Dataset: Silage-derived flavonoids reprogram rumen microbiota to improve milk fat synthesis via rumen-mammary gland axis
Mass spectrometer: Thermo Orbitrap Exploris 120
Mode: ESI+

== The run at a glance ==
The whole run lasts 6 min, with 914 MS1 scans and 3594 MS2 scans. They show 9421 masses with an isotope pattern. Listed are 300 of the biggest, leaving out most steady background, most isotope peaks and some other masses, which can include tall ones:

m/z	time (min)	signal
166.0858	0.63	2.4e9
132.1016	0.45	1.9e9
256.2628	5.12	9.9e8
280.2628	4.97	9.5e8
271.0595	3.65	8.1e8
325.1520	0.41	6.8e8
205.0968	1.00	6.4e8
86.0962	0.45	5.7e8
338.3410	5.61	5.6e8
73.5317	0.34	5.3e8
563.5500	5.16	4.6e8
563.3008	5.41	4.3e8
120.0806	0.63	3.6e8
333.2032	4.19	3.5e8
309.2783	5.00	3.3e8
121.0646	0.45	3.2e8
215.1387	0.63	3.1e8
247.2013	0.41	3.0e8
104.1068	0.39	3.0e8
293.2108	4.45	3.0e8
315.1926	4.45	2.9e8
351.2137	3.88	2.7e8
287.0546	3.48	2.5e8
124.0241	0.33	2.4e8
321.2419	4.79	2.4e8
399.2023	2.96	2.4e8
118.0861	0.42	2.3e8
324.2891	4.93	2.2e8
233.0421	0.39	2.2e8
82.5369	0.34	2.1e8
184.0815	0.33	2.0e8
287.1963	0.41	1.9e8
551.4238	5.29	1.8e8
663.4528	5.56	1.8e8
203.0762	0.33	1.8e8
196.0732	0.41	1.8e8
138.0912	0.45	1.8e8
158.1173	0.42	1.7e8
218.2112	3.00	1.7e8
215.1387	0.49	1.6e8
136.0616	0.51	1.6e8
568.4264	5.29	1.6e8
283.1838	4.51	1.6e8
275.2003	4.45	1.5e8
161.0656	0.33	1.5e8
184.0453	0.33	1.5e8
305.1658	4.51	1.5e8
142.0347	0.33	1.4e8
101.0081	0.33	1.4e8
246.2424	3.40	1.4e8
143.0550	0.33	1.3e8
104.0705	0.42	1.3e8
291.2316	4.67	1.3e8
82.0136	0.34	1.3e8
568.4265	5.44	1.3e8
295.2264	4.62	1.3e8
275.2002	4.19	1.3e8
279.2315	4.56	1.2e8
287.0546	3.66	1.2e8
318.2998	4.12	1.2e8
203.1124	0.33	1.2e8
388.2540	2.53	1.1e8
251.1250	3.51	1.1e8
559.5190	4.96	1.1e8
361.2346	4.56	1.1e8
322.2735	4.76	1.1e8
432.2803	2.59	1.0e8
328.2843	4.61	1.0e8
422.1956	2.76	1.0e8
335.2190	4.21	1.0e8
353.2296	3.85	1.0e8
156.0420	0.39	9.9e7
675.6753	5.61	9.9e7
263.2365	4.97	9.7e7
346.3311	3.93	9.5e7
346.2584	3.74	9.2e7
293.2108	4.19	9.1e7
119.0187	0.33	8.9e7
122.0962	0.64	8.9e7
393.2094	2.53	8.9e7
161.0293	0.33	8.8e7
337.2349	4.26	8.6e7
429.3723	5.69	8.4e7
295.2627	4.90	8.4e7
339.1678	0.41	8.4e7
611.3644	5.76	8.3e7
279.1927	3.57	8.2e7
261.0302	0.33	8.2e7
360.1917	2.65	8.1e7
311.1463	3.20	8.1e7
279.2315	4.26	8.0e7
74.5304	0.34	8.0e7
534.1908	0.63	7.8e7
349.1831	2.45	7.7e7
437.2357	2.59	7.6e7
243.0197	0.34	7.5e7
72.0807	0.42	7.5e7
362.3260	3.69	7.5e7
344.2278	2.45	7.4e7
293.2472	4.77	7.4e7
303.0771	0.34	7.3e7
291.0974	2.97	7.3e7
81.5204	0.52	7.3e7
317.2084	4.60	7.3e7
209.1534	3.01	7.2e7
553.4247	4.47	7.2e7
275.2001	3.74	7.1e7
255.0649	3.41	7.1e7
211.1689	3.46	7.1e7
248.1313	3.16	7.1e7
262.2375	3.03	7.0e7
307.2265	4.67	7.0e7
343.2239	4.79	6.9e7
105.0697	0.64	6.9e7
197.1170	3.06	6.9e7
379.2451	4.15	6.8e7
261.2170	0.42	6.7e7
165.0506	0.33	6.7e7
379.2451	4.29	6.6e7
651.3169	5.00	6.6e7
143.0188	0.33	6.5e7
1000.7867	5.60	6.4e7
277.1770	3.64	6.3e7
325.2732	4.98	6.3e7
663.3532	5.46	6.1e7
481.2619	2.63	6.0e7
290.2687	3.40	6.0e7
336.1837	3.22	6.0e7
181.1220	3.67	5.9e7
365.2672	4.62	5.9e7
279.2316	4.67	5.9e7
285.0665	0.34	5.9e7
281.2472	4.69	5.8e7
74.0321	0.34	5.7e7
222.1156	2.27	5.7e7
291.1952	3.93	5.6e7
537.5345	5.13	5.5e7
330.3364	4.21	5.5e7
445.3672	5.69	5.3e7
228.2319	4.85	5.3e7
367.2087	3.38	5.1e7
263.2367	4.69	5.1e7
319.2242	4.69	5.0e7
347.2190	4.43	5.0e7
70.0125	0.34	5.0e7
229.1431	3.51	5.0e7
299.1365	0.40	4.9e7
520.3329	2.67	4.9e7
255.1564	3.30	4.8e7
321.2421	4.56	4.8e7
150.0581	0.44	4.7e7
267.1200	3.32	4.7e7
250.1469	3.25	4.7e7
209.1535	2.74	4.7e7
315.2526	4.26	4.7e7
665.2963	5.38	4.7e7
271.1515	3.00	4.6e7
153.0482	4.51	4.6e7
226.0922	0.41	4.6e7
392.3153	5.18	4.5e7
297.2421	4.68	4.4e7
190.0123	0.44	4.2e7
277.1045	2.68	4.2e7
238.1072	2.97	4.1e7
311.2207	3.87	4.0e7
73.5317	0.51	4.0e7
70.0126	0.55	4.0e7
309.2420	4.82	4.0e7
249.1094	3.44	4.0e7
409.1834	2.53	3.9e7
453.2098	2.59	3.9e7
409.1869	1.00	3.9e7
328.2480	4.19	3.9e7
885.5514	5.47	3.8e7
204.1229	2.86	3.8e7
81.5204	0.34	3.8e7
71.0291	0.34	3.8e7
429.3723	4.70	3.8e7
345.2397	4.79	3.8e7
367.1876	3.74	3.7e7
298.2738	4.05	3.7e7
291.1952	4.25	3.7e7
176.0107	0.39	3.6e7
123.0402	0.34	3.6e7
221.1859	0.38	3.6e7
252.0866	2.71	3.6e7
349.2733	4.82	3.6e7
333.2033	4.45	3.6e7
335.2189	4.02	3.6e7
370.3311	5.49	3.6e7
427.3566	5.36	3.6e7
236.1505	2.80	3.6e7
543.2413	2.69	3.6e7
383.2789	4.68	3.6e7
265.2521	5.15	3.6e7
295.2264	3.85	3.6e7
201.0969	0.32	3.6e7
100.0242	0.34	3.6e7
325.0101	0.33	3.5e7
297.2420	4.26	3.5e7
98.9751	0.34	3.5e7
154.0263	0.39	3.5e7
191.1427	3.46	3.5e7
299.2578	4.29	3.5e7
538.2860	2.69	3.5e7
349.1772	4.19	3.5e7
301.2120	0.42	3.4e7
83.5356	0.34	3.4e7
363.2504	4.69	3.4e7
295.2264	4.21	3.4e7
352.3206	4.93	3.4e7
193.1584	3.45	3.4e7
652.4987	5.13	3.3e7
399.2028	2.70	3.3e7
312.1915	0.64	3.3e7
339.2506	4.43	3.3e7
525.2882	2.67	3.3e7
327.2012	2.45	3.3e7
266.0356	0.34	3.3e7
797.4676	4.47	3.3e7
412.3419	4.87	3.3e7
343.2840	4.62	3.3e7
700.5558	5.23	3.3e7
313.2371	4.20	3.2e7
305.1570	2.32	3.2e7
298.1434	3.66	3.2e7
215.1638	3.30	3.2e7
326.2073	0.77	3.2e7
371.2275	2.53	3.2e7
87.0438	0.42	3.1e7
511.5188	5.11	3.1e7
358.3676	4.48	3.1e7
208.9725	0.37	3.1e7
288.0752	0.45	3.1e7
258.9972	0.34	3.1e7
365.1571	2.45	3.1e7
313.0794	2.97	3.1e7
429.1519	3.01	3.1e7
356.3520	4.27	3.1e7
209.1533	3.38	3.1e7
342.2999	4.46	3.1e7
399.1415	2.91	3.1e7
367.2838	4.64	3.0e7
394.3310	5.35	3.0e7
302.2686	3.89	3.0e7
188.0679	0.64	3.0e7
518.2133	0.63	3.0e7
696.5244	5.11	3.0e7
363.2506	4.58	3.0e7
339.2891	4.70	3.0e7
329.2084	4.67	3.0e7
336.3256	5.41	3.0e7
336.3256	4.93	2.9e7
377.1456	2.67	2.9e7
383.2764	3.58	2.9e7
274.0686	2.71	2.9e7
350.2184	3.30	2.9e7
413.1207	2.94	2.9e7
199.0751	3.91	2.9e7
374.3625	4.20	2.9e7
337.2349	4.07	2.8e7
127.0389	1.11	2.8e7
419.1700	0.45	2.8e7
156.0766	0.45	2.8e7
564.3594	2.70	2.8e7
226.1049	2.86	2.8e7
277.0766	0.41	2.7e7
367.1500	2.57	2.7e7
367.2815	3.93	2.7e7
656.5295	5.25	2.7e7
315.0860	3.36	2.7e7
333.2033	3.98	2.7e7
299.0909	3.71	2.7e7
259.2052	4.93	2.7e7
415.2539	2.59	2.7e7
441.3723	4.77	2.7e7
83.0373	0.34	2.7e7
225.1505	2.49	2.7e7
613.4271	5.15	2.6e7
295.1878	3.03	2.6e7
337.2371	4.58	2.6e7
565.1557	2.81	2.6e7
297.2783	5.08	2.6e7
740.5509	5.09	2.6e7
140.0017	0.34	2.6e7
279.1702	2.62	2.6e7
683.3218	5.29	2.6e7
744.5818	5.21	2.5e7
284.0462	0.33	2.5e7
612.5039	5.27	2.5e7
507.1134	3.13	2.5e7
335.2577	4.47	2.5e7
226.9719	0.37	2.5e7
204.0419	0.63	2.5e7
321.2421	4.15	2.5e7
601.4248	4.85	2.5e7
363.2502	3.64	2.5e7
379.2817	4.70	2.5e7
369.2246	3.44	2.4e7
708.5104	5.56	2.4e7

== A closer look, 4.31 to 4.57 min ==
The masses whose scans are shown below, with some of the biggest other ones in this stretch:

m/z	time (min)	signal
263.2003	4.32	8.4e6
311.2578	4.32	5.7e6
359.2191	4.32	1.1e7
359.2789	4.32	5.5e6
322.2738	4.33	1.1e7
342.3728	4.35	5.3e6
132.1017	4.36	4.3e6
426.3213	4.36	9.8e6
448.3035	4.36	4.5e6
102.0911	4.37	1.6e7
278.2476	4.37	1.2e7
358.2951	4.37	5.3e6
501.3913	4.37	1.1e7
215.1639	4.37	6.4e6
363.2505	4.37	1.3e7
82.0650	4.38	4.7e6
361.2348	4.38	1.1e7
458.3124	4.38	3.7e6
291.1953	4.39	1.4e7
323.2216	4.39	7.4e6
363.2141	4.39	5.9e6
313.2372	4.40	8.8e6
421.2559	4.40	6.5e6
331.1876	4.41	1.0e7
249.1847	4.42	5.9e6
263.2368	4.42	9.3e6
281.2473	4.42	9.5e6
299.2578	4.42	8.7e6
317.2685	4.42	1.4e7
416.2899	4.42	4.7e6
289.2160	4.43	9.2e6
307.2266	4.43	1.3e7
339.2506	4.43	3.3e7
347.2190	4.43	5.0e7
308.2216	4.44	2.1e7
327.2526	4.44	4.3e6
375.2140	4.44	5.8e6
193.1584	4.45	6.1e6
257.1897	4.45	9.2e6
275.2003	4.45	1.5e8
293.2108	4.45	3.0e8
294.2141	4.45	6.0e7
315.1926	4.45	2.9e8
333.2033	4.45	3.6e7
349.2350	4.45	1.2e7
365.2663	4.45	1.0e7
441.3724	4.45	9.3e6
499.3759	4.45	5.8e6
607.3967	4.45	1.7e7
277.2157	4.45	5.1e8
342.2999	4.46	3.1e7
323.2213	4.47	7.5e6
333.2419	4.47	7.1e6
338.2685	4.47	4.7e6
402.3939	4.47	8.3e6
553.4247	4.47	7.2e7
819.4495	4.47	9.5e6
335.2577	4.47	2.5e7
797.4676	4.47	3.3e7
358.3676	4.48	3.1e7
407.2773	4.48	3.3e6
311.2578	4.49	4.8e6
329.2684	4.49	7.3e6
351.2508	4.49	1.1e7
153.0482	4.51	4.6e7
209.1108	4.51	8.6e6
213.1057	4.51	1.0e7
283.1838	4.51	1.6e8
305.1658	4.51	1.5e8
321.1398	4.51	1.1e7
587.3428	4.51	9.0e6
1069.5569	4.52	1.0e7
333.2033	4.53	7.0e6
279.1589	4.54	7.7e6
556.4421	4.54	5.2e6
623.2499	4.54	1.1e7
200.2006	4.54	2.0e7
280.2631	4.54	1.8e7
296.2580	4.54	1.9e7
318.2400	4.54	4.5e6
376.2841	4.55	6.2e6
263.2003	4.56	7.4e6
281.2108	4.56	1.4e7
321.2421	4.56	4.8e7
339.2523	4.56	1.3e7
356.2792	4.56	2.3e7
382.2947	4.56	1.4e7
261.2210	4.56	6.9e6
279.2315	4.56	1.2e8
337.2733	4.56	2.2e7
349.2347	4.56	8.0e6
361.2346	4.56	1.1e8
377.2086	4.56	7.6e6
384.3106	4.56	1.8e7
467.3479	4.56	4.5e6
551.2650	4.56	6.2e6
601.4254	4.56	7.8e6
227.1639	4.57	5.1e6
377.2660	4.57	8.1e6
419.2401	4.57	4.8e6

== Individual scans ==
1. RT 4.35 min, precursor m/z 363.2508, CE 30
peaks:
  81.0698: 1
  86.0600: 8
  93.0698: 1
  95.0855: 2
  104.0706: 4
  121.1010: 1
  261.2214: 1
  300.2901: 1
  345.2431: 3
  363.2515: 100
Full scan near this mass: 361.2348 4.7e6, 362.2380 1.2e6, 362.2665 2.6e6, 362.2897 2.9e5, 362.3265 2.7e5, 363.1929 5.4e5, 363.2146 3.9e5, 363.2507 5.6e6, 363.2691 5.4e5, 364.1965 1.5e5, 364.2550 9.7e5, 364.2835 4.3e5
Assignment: Ion formula C20H36NaO4+; adduct and structure open. This ion alone may not settle the call.

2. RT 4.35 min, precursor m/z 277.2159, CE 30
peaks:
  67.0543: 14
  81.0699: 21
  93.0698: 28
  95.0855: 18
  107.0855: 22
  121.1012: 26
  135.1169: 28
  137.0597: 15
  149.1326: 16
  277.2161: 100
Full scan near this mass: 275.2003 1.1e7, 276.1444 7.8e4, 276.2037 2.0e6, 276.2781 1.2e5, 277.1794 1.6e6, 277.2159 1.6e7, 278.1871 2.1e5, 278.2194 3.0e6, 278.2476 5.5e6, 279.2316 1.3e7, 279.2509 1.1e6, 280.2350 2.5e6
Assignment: Ion formula C18H29O2+; adduct and structure open. Estimated probability 1.00.
Peaks:
  67.0543 C5H7+
  81.0699 C6H9+
  93.0698 C7H9+
  95.0855 C7H11+
  107.0855 C8H11+
  121.1012 C9H13+
  135.1169 C10H15+
  137.0597 C8H9O2+
  149.1326 C11H17+
  277.2161 C18H29O2+ precursor

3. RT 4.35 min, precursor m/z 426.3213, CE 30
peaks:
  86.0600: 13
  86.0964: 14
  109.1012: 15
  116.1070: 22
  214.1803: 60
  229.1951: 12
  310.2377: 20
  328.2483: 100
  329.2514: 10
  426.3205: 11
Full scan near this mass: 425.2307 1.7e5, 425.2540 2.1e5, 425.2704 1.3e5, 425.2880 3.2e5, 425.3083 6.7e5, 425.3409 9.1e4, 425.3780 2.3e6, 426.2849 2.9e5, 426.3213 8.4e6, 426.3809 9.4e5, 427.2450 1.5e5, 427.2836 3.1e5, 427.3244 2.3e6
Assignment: Ion formula probably C24H44NO5+. Estimated probability 0.70.
Peaks:
  86.0600 C4H8NO+
  86.0964 C5H12N+
  109.1012 C8H13+
  116.1070 C6H14NO+
  214.1803 C12H24NO2+
  229.1951 C17H25+
  310.2377 C18H32NO3+
  328.2483 C18H34NO4+ (loss of C6H10O)
  426.3205 C24H44NO5+ precursor

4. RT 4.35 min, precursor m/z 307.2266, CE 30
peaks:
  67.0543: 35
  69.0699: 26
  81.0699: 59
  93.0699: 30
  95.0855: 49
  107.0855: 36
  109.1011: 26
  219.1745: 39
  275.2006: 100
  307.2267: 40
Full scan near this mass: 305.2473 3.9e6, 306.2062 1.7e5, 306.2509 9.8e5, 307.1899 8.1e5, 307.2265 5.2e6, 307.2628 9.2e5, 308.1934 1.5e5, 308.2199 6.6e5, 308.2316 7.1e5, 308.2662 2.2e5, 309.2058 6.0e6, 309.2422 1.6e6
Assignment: Ion formula C19H31O3+; adduct and structure open. Estimated probability 1.00.
Ranked candidates for C19H30O3 [M+H]+:
  CCC=CCC1C(=O)C=CC1CCCCCCCC(=O)OC 10%
  not listed 90%
Peaks:
  67.0543 C5H7+
  69.0699 C5H9+
  81.0699 C6H9+
  93.0699 C7H9+
  95.0855 C7H11+
  107.0855 C8H11+
  109.1011 C8H13+
  219.1745 C15H23O+ (loss of C4H8O2)
  275.2006 C18H27O2+ (loss of CH4O)
  307.2267 C19H31O3+ precursor

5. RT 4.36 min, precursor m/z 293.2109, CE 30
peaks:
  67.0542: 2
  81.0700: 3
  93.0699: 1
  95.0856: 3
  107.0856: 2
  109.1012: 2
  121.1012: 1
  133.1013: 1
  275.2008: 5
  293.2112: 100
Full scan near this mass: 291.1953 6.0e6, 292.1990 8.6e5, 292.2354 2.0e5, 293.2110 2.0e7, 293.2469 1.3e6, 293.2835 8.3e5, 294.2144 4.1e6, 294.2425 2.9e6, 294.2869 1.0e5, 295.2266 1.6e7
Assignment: Ion formula C18H29O3+; adduct and structure open. Estimated probability 1.00.
Peaks:
  67.0542 C5H7+
  81.0700 C6H9+
  93.0699 C7H9+
  95.0856 C7H11+
  107.0856 C8H11+
  109.1012 C8H13+
  121.1012 C9H13+
  133.1013 C10H13+
  275.2008 C18H27O2+ (loss of H2O)
  293.2112 C18H29O3+ precursor

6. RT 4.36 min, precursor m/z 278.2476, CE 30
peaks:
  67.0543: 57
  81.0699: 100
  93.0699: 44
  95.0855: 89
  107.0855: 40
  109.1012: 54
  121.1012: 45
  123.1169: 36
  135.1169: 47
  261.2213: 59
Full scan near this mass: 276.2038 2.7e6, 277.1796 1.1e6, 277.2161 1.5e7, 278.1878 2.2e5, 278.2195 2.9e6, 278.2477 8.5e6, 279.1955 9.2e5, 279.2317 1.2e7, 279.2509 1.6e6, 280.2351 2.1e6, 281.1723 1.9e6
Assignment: Ion formula C18H32NO+; adduct and structure open. Estimated probability 0.96.
Peaks:
  67.0543 C5H7+
  81.0699 C6H9+
  93.0699 C7H9+
  95.0855 C7H11+
  107.0855 C8H11+
  109.1012 C8H13+
  121.1012 C9H13+
  123.1169 C9H15+
  135.1169 C10H15+
  261.2213 C18H29O+ (loss of NH3)

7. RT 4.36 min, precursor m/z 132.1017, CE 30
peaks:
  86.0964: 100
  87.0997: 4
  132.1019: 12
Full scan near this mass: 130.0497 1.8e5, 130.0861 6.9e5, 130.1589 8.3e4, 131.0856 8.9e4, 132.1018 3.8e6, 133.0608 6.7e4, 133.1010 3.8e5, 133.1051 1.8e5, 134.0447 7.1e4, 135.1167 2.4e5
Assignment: Ion formula C6H14NO2+; adduct and structure open. Estimated probability 1.00.
Peaks:
  86.0964 C5H12N+ (loss of CH2O2)
  132.1019 C6H14NO2+ precursor

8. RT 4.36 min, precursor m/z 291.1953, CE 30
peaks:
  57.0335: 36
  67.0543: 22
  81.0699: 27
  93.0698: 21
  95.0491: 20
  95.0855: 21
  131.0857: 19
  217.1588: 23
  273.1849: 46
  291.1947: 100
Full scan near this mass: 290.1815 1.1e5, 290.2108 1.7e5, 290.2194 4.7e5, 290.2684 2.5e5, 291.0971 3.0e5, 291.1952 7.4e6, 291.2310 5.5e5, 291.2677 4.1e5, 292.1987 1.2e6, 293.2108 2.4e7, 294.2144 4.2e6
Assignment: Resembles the [M+H-H2O]+ spectrum of FA 18:3;O2 (m/z 293.2111); the precursor differs by -H2. (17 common, 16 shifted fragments) That gives C18H27O3+. The scaffold is a hypothesis.
Peaks:
  57.0335 C3H5O+
  67.0543 C5H7+
  81.0699 C6H9+
  93.0698 C7H9+
  95.0491 C6H7O+
  95.0855 C7H11+
  131.0857 C10H11+
  273.1849 C18H25O2+ (loss of H2O)
  291.1947 C18H27O3+ precursor

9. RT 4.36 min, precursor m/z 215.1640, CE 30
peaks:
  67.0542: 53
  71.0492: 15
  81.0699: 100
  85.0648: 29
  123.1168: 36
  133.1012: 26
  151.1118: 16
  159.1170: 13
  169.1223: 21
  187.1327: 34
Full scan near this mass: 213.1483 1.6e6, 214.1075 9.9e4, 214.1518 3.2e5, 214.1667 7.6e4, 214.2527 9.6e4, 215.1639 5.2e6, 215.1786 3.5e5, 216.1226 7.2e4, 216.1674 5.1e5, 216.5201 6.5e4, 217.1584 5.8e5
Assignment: Ion formula C12H23O3+; adduct and structure open. Estimated probability 1.00. Class: Fatty Acyls.
Peaks:
  67.0542 C5H7+
  71.0492 C4H7O+
  81.0699 C6H9+
  85.0648 C5H9O+
  123.1168 C9H15+ (loss of C3H8O3)
  133.1012 C10H13+
  151.1118 C10H15O+
  169.1223 C10H17O2+ (loss of C2H6O)
  187.1327 C10H19O3+ (loss of C2H4)

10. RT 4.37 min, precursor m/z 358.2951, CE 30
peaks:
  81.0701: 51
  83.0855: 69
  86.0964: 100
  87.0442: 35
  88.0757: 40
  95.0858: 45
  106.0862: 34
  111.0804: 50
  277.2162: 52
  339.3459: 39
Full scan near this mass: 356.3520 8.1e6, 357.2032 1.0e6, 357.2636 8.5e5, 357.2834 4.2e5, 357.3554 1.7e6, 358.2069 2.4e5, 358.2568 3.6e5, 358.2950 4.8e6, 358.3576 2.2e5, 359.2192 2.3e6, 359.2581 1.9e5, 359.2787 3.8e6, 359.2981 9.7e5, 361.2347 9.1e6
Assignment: Ion formula probably C20H40NO4+. Estimated probability 0.70.
Peaks:
  81.0701 C6H9+
  83.0855 C6H11+
  87.0442 C4H7O2+
  95.0858 C7H11+
  111.0804 C7H11O+
  277.2162 C18H29O2+

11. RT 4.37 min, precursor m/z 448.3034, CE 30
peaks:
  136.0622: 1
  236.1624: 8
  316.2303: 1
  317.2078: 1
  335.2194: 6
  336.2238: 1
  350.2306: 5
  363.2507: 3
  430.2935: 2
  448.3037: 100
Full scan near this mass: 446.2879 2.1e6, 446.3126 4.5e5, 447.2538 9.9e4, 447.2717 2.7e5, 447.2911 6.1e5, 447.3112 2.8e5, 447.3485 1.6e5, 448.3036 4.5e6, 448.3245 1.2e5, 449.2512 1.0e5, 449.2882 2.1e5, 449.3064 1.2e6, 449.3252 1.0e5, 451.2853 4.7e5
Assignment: Mass differences fit H2O to 430.2935. Formula candidates: C24H43NNaO5+ 0.34.

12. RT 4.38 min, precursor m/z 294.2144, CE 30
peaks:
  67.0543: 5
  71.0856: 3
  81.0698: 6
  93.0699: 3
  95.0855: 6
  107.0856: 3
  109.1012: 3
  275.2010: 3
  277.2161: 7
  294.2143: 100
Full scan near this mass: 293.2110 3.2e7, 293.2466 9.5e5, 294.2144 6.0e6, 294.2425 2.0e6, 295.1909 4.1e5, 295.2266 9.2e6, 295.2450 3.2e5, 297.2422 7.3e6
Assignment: Ion formula C18H29O3+; adduct and structure open. Estimated probability 0.97. Class: Fatty Acyls. The selected precursor is its M+1 isotope peak.

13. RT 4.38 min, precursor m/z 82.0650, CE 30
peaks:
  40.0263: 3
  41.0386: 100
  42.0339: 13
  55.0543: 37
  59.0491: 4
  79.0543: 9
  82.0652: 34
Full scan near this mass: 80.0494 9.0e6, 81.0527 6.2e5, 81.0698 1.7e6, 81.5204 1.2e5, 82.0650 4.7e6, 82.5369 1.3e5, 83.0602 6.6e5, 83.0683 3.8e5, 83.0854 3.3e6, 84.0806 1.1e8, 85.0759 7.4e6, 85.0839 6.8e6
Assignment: Ion formula C5H8N+; adduct and structure open. Estimated probability 0.99.
Peaks:
  41.0386 C3H5+ (loss of C2H3N)
  42.0339 C2H4N+ (loss of C3H4)
  55.0543 C4H7+ (loss of HCN)
  82.0652 C5H8N+ precursor

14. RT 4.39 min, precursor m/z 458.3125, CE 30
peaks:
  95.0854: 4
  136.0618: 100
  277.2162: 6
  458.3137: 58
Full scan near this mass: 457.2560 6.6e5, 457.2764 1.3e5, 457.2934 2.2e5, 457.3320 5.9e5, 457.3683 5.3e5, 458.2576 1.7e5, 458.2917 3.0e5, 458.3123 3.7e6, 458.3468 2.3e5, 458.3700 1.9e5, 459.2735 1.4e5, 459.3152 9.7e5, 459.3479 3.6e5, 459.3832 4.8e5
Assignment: Fragments with one fitting formula: 136.0618 C5H6N5+. Formula candidates: C25H40N5O3+ 0.37.

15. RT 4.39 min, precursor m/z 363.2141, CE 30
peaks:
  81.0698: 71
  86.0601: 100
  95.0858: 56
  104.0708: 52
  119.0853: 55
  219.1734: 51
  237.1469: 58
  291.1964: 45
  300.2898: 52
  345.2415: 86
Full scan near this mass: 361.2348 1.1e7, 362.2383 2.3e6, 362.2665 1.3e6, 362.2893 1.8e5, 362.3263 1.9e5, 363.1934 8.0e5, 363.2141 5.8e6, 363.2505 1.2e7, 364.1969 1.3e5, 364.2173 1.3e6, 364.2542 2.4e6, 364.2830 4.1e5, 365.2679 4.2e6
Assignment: Ion formula probably C19H32NaO5+. This ion alone may not settle the call. Estimated probability 0.85. The spectrum may be mixed.
Peaks:
  81.0698 C6H9+
  95.0858 C7H11+
  119.0853 C9H11+
  219.1734 C15H23O+
  237.1469 C12H22NaO3+

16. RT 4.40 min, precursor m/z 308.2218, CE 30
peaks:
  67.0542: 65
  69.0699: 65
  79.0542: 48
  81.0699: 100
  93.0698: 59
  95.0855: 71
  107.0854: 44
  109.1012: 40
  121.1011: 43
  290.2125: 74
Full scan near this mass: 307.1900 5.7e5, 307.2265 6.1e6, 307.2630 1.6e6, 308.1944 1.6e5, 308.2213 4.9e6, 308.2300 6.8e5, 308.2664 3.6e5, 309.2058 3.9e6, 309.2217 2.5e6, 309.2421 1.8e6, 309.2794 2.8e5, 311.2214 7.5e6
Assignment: Ion formula C18H30NO3+; adduct and structure open. Estimated probability 0.99.
Peaks:
  67.0542 C5H7+
  69.0699 C5H9+
  79.0542 C6H7+
  81.0699 C6H9+
  93.0698 C7H9+
  95.0855 C7H11+
  107.0854 C8H11+
  109.1012 C8H13+
  121.1011 C9H13+

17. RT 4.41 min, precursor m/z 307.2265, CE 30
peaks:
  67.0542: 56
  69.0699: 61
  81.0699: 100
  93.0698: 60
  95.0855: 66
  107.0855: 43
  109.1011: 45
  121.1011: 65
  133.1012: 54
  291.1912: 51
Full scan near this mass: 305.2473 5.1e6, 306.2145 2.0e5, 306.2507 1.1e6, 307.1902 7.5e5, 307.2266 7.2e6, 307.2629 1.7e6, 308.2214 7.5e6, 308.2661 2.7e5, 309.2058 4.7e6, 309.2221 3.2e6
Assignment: Ion formula C19H31O3+; adduct and structure open. Estimated probability 1.00.
Peaks:
  67.0542 C5H7+
  69.0699 C5H9+
  81.0699 C6H9+
  93.0698 C7H9+
  95.0855 C7H11+
  107.0855 C8H11+
  109.1011 C8H13+
  121.1011 C9H13+
  133.1012 C10H13+

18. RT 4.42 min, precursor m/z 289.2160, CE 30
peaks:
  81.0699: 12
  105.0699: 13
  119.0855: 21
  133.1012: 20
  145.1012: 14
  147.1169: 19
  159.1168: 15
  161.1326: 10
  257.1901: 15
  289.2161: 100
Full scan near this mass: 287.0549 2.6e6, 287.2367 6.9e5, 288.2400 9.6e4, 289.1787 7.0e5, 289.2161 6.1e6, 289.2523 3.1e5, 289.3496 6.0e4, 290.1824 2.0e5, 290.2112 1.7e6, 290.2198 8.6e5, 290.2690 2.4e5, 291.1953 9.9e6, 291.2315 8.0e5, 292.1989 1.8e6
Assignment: Ion formula C19H29O2+; adduct and structure open. Estimated probability 1.00.
Peaks:
  81.0699 C6H9+
  105.0699 C8H9+
  119.0855 C9H11+
  133.1012 C10H13+
  145.1012 C11H13+
  147.1169 C11H15+
  159.1168 C12H15+
  161.1326 C12H17+
  257.1901 C18H25O+ (loss of CH4O)
  289.2161 C19H29O2+ precursor

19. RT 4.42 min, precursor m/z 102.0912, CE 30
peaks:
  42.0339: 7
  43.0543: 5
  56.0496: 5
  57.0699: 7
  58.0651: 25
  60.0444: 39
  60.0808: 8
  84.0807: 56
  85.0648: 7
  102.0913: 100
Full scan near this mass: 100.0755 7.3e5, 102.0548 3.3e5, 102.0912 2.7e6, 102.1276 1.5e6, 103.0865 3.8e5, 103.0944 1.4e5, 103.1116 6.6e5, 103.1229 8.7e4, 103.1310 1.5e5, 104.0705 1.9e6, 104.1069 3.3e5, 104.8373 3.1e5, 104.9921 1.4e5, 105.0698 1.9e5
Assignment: Ion formula C5H12NO+; adduct and structure open. Estimated probability 1.00.
Peaks:
  42.0339 C2H4N+ (loss of C3H8O)
  43.0543 C3H7+ (loss of C2H5NO)
  56.0496 C3H6N+ (loss of C2H6O)
  57.0699 C4H9+ (loss of CH3NO)
  58.0651 C3H8N+ (loss of C2H4O)
  60.0444 C2H6NO+ (loss of C3H6)
  60.0808 C3H10N+ (loss of C2H2O)
  84.0807 C5H10N+ (loss of H2O)
  85.0648 C5H9O+ (loss of NH3)
  102.0913 C5H12NO+ precursor

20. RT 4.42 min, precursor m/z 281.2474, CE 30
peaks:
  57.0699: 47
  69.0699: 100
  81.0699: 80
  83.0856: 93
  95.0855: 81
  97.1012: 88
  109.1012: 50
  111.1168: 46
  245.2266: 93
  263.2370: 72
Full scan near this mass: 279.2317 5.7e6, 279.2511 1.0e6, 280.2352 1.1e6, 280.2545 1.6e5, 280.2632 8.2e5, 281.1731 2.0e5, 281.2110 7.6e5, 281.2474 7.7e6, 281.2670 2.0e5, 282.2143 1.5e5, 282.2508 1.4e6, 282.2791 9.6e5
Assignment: Ion formula C18H33O2+; adduct and structure open. Estimated probability 1.00. Class: Fatty Acyls.
Peaks:
  57.0699 C4H9+
  69.0699 C5H9+
  81.0699 C6H9+
  83.0856 C6H11+
  95.0855 C7H11+
  97.1012 C7H13+
  109.1012 C8H13+
  111.1168 C8H15+
  245.2266 C18H29+ (loss of 2 H2O)
  263.2370 C18H31O+ (loss of H2O)

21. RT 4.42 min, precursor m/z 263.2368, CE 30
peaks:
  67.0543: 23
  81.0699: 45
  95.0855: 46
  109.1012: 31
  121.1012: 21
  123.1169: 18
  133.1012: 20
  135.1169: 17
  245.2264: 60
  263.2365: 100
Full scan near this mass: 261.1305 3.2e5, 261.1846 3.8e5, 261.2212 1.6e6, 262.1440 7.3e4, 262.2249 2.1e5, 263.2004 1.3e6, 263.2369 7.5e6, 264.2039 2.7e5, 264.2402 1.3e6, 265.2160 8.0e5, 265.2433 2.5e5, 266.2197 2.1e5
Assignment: Elutes with scan 20, which has this ion among its fragments, so it may be a piece broken off in the ion source. From this scan alone: Ion formula C18H31O+; adduct and structure open. Estimated probability 1.00.
Peaks:
  67.0543 C5H7+
  81.0699 C6H9+
  95.0855 C7H11+
  109.1012 C8H13+
  121.1012 C9H13+
  123.1169 C9H15+
  133.1012 C10H13+
  135.1169 C10H15+
  245.2264 C18H29+ (loss of H2O)
  263.2365 C18H31O+ precursor

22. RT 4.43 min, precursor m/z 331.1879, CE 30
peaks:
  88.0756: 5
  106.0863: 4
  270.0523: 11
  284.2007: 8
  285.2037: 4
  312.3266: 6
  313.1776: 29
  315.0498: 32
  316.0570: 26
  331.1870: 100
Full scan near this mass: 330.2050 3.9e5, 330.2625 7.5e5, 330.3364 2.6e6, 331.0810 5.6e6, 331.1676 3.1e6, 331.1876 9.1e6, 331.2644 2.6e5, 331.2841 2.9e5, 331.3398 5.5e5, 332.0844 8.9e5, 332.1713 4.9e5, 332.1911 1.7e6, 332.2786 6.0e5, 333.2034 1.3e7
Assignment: Ion formula C18H28NaO4+; adduct and structure open. This scan alone may not settle the call. The spectrum may be mixed.

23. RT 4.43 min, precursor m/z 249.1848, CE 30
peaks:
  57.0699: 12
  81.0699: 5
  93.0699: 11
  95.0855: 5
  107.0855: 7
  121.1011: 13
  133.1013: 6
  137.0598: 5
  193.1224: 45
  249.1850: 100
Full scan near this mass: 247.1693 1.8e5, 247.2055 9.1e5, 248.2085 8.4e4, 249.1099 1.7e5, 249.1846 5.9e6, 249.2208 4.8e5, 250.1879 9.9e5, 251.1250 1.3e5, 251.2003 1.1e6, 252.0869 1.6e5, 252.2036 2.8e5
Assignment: Ion formula C16H25O2+; adduct and structure open. Estimated probability 1.00.
Peaks:
  57.0699 C4H9+
  81.0699 C6H9+
  93.0699 C7H9+
  95.0855 C7H11+
  107.0855 C8H11+
  121.1011 C9H13+
  133.1013 C10H13+
  137.0598 C8H9O2+
  193.1224 C12H17O2+ (loss of C4H8)
  249.1850 C16H25O2+ precursor

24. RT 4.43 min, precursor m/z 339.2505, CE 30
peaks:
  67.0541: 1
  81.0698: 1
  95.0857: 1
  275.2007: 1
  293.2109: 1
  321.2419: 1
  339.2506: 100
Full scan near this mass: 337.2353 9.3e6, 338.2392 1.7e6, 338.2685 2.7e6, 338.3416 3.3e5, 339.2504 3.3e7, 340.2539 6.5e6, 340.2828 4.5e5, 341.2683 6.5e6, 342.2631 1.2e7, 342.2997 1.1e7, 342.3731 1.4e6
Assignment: [M+Na]+ of C18H36O4; a weak lead is 9,10-Dihydroxystearic acid, CCCCCCCCC(O)C(O)CCCCCCCC(=O)O or something close to it. Estimated probability 0.52.
Ranked candidates for C18H36O4 [M+Na]+:
  9,10-Dihydroxystearic acid, CCCCCCCCC(O)C(O)CCCCCCCC(=O)O 24%
  9,18-dihydroxyoctadecanoic acid, O=C(O)CCCCCCCC(O)CCCCCCCCCO 6%
  10,18-dihydroxyoctadecanoic acid, O=C(O)CCCCCCCCC(O)CCCCCCCCO 4%
  12,18-dihydroxyoctadecanoate, O=C(O)CCCCCCCCCCC(O)CCCCCCO 3%
  not listed 63%
Peaks:
  67.0541 C5H7+
  81.0698 C6H9+
  95.0857 C7H11+
  339.2506 C18H36NaO4+ precursor

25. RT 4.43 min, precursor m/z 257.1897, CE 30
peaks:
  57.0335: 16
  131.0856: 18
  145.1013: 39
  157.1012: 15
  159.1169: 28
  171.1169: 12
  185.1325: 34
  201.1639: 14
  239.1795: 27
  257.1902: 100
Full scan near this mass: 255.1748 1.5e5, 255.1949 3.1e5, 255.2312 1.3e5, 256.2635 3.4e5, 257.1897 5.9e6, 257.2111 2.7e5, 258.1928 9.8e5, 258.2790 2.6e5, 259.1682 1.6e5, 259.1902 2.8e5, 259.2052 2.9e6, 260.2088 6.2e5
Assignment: Ion formula C18H25O+; adduct and structure open. Estimated probability 1.00.
Peaks:
  57.0335 C3H5O+
  131.0856 C10H11+
  145.1013 C11H13+
  157.1012 C12H13+
  159.1169 C12H15+ (loss of C6H10O)
  171.1169 C13H15+ (loss of C5H10O)
  185.1325 C14H17+ (loss of C4H8O)
  201.1639 C15H21+ (loss of C3H4O)
  239.1795 C18H23+ (loss of H2O)
  257.1902 C18H25O+ precursor

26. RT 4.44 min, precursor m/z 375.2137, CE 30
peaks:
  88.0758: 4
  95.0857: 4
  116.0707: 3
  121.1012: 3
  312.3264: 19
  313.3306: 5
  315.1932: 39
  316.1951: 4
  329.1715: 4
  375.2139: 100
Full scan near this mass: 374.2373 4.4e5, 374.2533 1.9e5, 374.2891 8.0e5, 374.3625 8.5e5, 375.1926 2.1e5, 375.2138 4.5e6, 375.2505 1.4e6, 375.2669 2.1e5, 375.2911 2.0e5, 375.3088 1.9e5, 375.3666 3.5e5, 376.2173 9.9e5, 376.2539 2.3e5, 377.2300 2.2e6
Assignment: Ion C20H32NaO5+, likely [M+Na]+ of C20H32O5; structure open. Estimated probability 0.91.
Peaks:
  95.0857 C7H11+
  121.1012 C9H13+
  315.1932 C18H28NaO3+ (loss of C2H4O2)
  329.1715 C18H26NaO4+ (loss of C2H6O)
  375.2139 C20H32NaO5+ precursor

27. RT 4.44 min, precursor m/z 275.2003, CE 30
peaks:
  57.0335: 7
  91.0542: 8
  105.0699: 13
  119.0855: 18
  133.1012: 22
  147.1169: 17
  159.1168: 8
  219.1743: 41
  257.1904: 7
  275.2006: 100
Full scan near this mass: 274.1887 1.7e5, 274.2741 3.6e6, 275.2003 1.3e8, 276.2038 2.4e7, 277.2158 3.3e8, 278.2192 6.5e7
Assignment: Appears at about the same time as scan 5, and the two masses fit one molecule, C18H28O3, as [M+H]+ there and [M+H-H2O]+ here. That would make the ion C18H27O2+.
Peaks:
  57.0335 C3H5O+
  91.0542 C7H7+
  105.0699 C8H9+
  119.0855 C9H11+
  133.1012 C10H13+
  147.1169 C11H15+
  159.1168 C12H15+
  219.1743 C15H23O+ (loss of C3H4O)
  257.1904 C18H25O+ (loss of H2O)
  275.2006 C18H27O2+ precursor

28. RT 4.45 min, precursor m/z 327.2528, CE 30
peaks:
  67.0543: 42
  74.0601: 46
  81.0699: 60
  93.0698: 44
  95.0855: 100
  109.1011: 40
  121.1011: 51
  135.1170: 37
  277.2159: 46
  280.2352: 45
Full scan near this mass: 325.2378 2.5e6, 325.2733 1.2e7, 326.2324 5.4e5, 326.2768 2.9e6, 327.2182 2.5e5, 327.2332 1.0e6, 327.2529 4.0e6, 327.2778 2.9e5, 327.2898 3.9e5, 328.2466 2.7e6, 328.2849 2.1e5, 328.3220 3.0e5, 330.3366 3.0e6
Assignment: Ion C19H35O4+, likely [M+H]+ of C19H34O4; structure open. Estimated probability 0.79. Class: Fatty Acyls.
Peaks:
  67.0543 C5H7+
  81.0699 C6H9+
  93.0698 C7H9+
  95.0855 C7H11+
  109.1011 C8H13+
  121.1011 C9H13+
  135.1170 C10H15+
  277.2159 C18H29O2+

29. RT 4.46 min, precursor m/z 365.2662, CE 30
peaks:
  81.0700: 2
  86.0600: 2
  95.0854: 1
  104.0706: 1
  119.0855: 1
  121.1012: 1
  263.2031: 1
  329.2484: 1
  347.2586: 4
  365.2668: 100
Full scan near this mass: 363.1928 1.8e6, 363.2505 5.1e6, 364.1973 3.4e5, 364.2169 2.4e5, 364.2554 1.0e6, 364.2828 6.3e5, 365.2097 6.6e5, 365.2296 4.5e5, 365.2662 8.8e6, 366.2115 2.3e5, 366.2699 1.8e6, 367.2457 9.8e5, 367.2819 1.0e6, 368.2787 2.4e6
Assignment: Ion C20H38NaO4+, likely [M+Na]+ of C20H38O4; structure open. This ion alone may not settle the call. Estimated probability 0.86.
Peaks:
  81.0700 C6H9+
  95.0854 C7H11+
  119.0855 C9H11+
  121.1012 C9H13+
  365.2668 C20H38NaO4+ precursor

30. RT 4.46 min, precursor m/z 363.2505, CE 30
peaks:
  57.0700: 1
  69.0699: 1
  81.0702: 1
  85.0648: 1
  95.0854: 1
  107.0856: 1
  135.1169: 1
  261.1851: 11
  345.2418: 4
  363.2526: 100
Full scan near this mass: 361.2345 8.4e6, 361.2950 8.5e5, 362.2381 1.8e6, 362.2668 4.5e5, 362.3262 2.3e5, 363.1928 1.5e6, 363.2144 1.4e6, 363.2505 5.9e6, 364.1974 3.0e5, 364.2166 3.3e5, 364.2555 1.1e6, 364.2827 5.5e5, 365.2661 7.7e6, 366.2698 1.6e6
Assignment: Fragments with one fitting formula: 135.1169 C10H15+, 107.0856 C8H11+, 95.0854 C7H11+, 85.0648 C5H9O+, 81.0702 C6H9+, 69.0699 C5H9+, 57.0700 C4H9+.

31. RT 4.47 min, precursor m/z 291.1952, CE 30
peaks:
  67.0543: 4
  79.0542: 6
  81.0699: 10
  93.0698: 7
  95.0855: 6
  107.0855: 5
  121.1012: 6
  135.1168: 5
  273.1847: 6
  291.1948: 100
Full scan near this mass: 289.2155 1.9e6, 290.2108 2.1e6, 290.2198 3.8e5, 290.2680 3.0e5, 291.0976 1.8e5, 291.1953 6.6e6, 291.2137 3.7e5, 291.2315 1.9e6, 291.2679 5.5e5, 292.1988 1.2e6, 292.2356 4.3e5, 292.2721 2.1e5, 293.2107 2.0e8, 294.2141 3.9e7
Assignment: Ion formula C18H27O3+; adduct and structure open. Estimated probability 1.00.
Peaks:
  67.0543 C5H7+
  79.0542 C6H7+
  81.0699 C6H9+
  93.0698 C7H9+
  95.0855 C7H11+
  107.0855 C8H11+
  121.1012 C9H13+
  135.1168 C10H15+
  273.1847 C18H25O2+ (loss of H2O)
  291.1948 C18H27O3+ precursor

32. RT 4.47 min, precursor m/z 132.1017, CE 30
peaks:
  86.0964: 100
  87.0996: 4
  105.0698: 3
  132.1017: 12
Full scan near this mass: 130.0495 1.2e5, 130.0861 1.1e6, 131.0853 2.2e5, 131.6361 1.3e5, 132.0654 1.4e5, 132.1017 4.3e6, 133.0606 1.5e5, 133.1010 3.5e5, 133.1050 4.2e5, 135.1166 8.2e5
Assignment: Ion formula C6H14NO2+; adduct and structure open. Estimated probability 1.00. Class: Carboxylic acids and derivatives.
Peaks:
  86.0964 C5H12N+ (loss of CH2O2)
  132.1017 C6H14NO2+ precursor

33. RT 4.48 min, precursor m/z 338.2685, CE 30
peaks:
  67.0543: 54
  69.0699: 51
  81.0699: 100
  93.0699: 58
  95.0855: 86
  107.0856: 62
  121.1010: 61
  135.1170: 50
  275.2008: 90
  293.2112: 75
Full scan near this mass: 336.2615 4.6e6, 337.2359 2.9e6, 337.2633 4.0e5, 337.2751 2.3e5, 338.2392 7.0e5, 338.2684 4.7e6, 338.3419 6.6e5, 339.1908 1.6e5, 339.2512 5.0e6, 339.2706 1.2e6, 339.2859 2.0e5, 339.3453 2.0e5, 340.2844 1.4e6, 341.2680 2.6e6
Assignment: Ion formula C20H36NO3+; adduct and structure open. Estimated probability 0.99.
Peaks:
  67.0543 C5H7+
  69.0699 C5H9+
  81.0699 C6H9+
  93.0699 C7H9+
  95.0855 C7H11+
  107.0856 C8H11+
  121.1010 C9H13+
  135.1170 C10H15+
  275.2008 C18H27O2+
  293.2112 C18H29O3+ (loss of C2H7N)

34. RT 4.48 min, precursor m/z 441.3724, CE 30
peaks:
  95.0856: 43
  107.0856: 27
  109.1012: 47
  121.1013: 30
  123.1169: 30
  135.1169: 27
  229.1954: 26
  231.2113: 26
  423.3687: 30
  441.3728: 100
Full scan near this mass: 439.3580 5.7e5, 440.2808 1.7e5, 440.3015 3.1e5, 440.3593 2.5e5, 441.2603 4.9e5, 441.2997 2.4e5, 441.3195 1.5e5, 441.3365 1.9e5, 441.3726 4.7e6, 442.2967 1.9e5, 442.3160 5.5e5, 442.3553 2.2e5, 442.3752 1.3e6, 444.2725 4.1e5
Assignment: Level 3: C30H48O2 | [M+H]+ | 22-Hydoxy-2-hopen-1-one or isomer | CC(C)(O)C1CCC2(C)C1CCC1(C)C2CCC2C3(C)C(=O)C=CC(C)(C)C3CCC21C Alternative with the same formula: Soyaspongenol C (CC1(C)C=CC2(C)CCC3(C)C(=CCC4C5(C)CCC(O)C(C)(CO)C5CCC43C)C2C1).
Peaks:
  95.0856 C7H11+
  107.0856 C8H11+
  109.1012 C8H13+
  121.1013 C9H13+
  123.1169 C9H15+
  135.1169 C10H15+
  231.2113 C17H27+
  441.3728 C30H49O2+ precursor

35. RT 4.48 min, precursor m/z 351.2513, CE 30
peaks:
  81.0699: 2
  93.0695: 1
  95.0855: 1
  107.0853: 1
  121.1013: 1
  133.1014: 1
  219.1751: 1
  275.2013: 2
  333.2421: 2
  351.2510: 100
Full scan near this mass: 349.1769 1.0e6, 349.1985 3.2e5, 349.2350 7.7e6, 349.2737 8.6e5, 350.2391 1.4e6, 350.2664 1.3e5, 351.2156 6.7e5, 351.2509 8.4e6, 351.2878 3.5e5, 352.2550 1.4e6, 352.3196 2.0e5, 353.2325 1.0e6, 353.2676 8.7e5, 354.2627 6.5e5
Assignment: Level 3: related to FA 18:4;O, with +C3H6O (+58.0419 Da). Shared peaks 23, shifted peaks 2. Formula C21H34O4, [M+H]+. The scaffold is a hypothesis.
Peaks:
  81.0699 C6H9+
  93.0695 C7H9+
  95.0855 C7H11+
  107.0853 C8H11+
  121.1013 C9H13+
  133.1014 C10H13+
  219.1751 C15H23O+
  275.2013 C18H27O2+ (loss of C3H8O2)
  333.2421 C21H33O3+ (loss of H2O)
  351.2510 C21H35O4+ precursor

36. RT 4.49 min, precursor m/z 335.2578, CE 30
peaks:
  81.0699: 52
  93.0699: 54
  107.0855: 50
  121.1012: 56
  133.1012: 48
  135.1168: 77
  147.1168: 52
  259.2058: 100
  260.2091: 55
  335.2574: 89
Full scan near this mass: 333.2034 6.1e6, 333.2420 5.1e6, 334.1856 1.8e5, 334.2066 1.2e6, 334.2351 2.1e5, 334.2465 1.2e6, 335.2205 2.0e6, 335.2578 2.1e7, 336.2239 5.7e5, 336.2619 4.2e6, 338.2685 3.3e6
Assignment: Ion formula C21H35O3+; adduct and structure open. Estimated probability 1.00.
Peaks:
  81.0699 C6H9+
  93.0699 C7H9+
  107.0855 C8H11+
  121.1012 C9H13+
  133.1012 C10H13+
  135.1168 C10H15+
  147.1168 C11H15+
  259.2058 C18H27O+ (loss of C3H8O2)
  335.2574 C21H35O3+ precursor

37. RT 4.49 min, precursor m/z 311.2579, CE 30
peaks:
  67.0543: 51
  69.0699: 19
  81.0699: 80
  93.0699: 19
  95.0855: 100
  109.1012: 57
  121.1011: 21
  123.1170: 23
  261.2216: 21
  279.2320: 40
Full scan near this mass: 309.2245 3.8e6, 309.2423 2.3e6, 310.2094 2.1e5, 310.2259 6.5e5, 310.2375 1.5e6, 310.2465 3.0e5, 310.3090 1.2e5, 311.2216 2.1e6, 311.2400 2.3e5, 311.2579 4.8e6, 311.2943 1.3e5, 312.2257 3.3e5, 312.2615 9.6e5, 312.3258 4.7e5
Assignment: Ion formula C19H35O3+; adduct and structure open. Estimated probability 1.00.
Peaks:
  67.0543 C5H7+
  69.0699 C5H9+
  81.0699 C6H9+
  93.0699 C7H9+
  95.0855 C7H11+
  109.1012 C8H13+
  121.1011 C9H13+
  123.1170 C9H15+
  261.2216 C18H29O+
  279.2320 C18H31O2+ (loss of CH4O)

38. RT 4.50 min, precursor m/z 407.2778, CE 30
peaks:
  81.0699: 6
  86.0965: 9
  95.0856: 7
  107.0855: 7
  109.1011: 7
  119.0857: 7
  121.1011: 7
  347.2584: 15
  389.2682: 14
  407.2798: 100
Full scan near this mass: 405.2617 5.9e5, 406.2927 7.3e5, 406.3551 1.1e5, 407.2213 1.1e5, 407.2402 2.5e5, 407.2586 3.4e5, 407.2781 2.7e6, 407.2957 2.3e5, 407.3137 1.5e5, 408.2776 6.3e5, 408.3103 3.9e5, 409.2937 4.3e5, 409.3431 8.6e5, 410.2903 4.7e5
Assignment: Mass differences fit H2O to 389.2682. Fragments with one fitting formula: 121.1011 C9H13+, 119.0857 C9H11+, 109.1011 C8H13+, 107.0855 C8H11+, 95.0856 C7H11+, 86.0965 C5H12N+, 81.0699 C6H9+.

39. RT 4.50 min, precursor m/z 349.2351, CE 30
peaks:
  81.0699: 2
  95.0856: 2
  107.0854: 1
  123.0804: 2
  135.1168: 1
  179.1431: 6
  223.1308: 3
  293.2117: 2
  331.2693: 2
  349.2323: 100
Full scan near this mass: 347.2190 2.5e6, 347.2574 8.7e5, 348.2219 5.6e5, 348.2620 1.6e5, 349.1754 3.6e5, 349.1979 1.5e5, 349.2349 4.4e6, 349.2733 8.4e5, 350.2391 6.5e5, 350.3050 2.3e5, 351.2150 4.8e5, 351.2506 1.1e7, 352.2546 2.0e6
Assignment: Appears at about the same time as scan 28, and together they fit one molecule, C19H34O4, as [M+H]+ there and [M+Na]+ here. Without that clue: Fragments with one fitting formula: 135.1168 C10H15+, 123.0804 C8H11O+, 107.0854 C8H11+, 95.0856 C7H11+, 81.0699 C6H9+.

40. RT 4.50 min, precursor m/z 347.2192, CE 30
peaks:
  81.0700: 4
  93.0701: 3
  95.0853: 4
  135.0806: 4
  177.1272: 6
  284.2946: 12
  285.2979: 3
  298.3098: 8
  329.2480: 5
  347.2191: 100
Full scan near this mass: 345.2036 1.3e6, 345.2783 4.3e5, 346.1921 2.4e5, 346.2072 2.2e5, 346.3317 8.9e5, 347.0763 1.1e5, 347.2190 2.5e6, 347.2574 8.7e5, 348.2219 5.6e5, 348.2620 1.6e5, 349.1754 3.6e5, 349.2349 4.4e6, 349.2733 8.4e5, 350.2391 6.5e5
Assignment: Fragments with one fitting formula: 135.0806 C9H11O+, 95.0853 C7H11+, 93.0701 C7H9+, 81.0700 C6H9+.

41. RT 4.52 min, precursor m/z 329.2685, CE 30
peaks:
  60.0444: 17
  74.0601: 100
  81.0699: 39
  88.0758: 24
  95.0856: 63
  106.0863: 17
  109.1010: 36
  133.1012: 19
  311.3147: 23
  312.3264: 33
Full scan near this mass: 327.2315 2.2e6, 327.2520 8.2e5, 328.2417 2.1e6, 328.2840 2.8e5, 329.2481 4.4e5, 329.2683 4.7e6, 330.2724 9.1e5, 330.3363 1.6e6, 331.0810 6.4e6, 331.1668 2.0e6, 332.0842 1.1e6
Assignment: Ion formula probably C19H37O4+. This ion alone may not settle the call. Estimated probability 0.85.
Peaks:
  81.0699 C6H9+
  95.0856 C7H11+
  109.1010 C8H13+
  133.1012 C10H13+

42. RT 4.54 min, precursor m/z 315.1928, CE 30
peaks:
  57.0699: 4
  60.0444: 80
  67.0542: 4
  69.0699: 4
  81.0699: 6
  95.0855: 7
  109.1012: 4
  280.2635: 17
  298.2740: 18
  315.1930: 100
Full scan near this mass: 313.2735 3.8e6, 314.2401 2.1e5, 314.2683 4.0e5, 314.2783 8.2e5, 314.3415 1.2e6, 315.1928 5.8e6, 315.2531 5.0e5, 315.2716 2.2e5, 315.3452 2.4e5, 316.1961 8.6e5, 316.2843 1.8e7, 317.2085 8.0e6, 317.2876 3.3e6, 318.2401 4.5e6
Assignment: Elutes with scan 5, and together they fit one molecule, C18H28O3, as [M+H]+ there and [M+Na]+ here. That would make the ion C18H28NaO3+.

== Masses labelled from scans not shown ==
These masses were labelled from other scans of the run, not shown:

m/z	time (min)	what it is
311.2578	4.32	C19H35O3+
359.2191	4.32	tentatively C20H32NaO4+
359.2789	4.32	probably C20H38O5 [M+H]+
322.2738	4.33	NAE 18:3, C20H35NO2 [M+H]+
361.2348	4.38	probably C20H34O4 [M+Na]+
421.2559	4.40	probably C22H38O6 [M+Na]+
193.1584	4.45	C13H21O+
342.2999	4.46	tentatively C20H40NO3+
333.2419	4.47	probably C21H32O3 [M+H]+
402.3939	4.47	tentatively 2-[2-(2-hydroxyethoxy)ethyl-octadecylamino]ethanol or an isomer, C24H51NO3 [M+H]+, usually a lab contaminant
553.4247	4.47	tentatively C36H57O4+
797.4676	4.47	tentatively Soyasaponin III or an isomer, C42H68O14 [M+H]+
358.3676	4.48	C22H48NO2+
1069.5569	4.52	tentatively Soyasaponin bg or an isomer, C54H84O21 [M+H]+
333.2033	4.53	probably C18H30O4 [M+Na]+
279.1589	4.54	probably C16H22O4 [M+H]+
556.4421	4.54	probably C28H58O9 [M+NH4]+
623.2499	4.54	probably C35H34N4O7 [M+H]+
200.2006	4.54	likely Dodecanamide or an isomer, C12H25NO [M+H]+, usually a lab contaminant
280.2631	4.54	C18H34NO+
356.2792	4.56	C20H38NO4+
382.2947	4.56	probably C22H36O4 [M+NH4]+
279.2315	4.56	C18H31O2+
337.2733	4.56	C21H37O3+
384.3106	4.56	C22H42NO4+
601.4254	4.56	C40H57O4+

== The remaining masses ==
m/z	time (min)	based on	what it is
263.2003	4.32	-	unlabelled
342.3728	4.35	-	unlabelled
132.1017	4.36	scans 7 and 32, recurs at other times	C6H14NO2+ (perhaps background, or a peak's tail)
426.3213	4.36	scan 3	tentatively C24H44NO5+
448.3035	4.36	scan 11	unlabelled
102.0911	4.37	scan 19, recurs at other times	C5H12NO+ (perhaps background, or a peak's tail)
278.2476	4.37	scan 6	C18H32NO+
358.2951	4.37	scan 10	tentatively C20H40NO4+
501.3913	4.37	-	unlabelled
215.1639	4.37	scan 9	C12H23O3+
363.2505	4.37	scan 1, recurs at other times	probably C20H36NaO4+ (perhaps background, or a peak's tail)
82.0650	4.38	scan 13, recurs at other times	C5H8N+ (perhaps background, or a peak's tail)
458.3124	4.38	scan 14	unlabelled
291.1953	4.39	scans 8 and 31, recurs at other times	C18H27O3+ (perhaps background, or a peak's tail)
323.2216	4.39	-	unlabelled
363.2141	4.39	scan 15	tentatively C19H32NaO5+ (the spectrum may be mixed)
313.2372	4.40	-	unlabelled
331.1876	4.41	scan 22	probably C18H28NaO4+ (the spectrum may be mixed)
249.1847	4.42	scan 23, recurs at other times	C16H25O2+ (perhaps background, or a peak's tail)
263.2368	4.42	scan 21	C18H31O+
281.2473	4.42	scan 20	C18H33O2+
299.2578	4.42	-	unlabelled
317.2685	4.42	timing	probably [M+H]+ of the molecule that gives 339.2506 (tentatively 9,10-Dihydroxystearic acid or an isomer)
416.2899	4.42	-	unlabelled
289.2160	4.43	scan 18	C19H29O2+
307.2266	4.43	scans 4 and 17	C19H31O3+
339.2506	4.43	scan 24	tentatively 9,10-Dihydroxystearic acid or an isomer, C18H36O4 [M+Na]+
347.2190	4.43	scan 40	unlabelled
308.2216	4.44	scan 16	C18H30NO3+
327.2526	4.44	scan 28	probably C19H34O4 [M+H]+
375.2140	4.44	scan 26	probably C20H32O5 [M+Na]+
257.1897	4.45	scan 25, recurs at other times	C18H25O+ (perhaps background, or a peak's tail)
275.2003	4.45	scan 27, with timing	probably [M+H-H2O]+ of the molecule that gives 293.2108 (C18H28O3)
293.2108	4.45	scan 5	C18H29O3+, which with 315.1926, 275.2003 and 607.3967 fits [M+H]+ of C18H28O3
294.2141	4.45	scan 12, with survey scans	probably an isotope peak of 293.2108
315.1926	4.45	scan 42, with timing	probably [M+Na]+ of the molecule that gives 293.2108 (C18H28O3)
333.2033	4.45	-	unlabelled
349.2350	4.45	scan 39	unlabelled
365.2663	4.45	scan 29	probably C20H38O4 [M+Na]+
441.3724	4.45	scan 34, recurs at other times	tentatively 22-Hydoxy-2-hopen-1-one or an isomer, C30H48O2 [M+H]+ (perhaps background, or a peak's tail)
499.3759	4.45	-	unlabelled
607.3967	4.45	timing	probably [2M+Na]+ of the molecule that gives 293.2108 (C18H28O3)
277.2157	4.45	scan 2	C18H29O2+
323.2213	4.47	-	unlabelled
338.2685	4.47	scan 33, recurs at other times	C20H36NO3+ (perhaps background, or a peak's tail)
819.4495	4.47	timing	probably [M+Na]+ of the molecule that gives 797.4676 (tentatively Soyasaponin III or an isomer)
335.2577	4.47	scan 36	C21H35O3+
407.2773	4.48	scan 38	unlabelled
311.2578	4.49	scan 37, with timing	probably [M+H-H2O]+ of the molecule that gives 329.2684 (tentatively C19H36O4)
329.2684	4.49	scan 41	tentatively C19H37O4+, which with 311.2578 fits [M+H]+ of C19H36O4
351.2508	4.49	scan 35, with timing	probably C21H34O4 [M+H]+, though it may just be [M+Na]+ of the molecule that gives 329.2684 (tentatively C19H36O4)
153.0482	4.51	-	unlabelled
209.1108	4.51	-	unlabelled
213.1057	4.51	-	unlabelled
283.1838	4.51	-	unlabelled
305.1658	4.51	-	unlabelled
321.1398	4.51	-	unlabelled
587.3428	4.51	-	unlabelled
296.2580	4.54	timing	probably [M+NH4]+ of the molecule that gives 279.2315 (C18H30O2)
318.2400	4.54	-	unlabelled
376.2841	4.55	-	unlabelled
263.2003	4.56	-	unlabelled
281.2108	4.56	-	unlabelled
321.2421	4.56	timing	probably [M+H-H2O]+ of the molecule that gives 356.2792 (C20H34O4)
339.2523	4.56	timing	probably [M+H]+ of the molecule that gives 356.2792 (C20H34O4)
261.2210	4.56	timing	probably [M+H-H2O]+ of the molecule that gives 279.2315 (C18H30O2)
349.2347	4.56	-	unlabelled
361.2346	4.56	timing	probably [M+Na]+ of the molecule that gives 356.2792 (C20H34O4)
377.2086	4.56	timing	probably [M+K]+ of the molecule that gives 356.2792 (C20H34O4)
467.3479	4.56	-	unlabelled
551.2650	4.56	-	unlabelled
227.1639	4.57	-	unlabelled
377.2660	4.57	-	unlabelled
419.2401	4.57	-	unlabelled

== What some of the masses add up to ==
- At 4.43 min, 2 masses probably come from one molecule, tentatively 9,10-Dihydroxystearic acid or an isomer (C18H36O4): 339.2506 [M+Na]+ and 317.2685 [M+H]+.
- At 4.45 min, 4 masses probably come from one molecule, C18H28O3: 293.2108 [M+H]+, 315.1926 [M+Na]+, 275.2003 [M+H-H2O]+ and 607.3967 [2M+Na]+.
- At 4.47 min, 2 masses probably come from one molecule, tentatively Soyasaponin III or an isomer (C42H68O14): 797.4676 [M+H]+ and 819.4495 [M+Na]+.
- At 4.49 min, 2 masses probably come from one molecule, C19H36O4: 329.2684 [M+H]+ and 311.2578 [M+H-H2O]+.
- At 4.56 min, 5 masses probably come from one molecule, C20H34O4: 356.2792 [M+NH4]+, 339.2523 [M+H]+, 361.2346 [M+Na]+, 377.2086 [M+K]+ and 321.2421 [M+H-H2O]+.
- At 4.56 min, 3 masses probably come from one molecule, C18H30O2: 279.2315 [M+H]+, 296.2580 [M+NH4]+ and 261.2210 [M+H-H2O]+.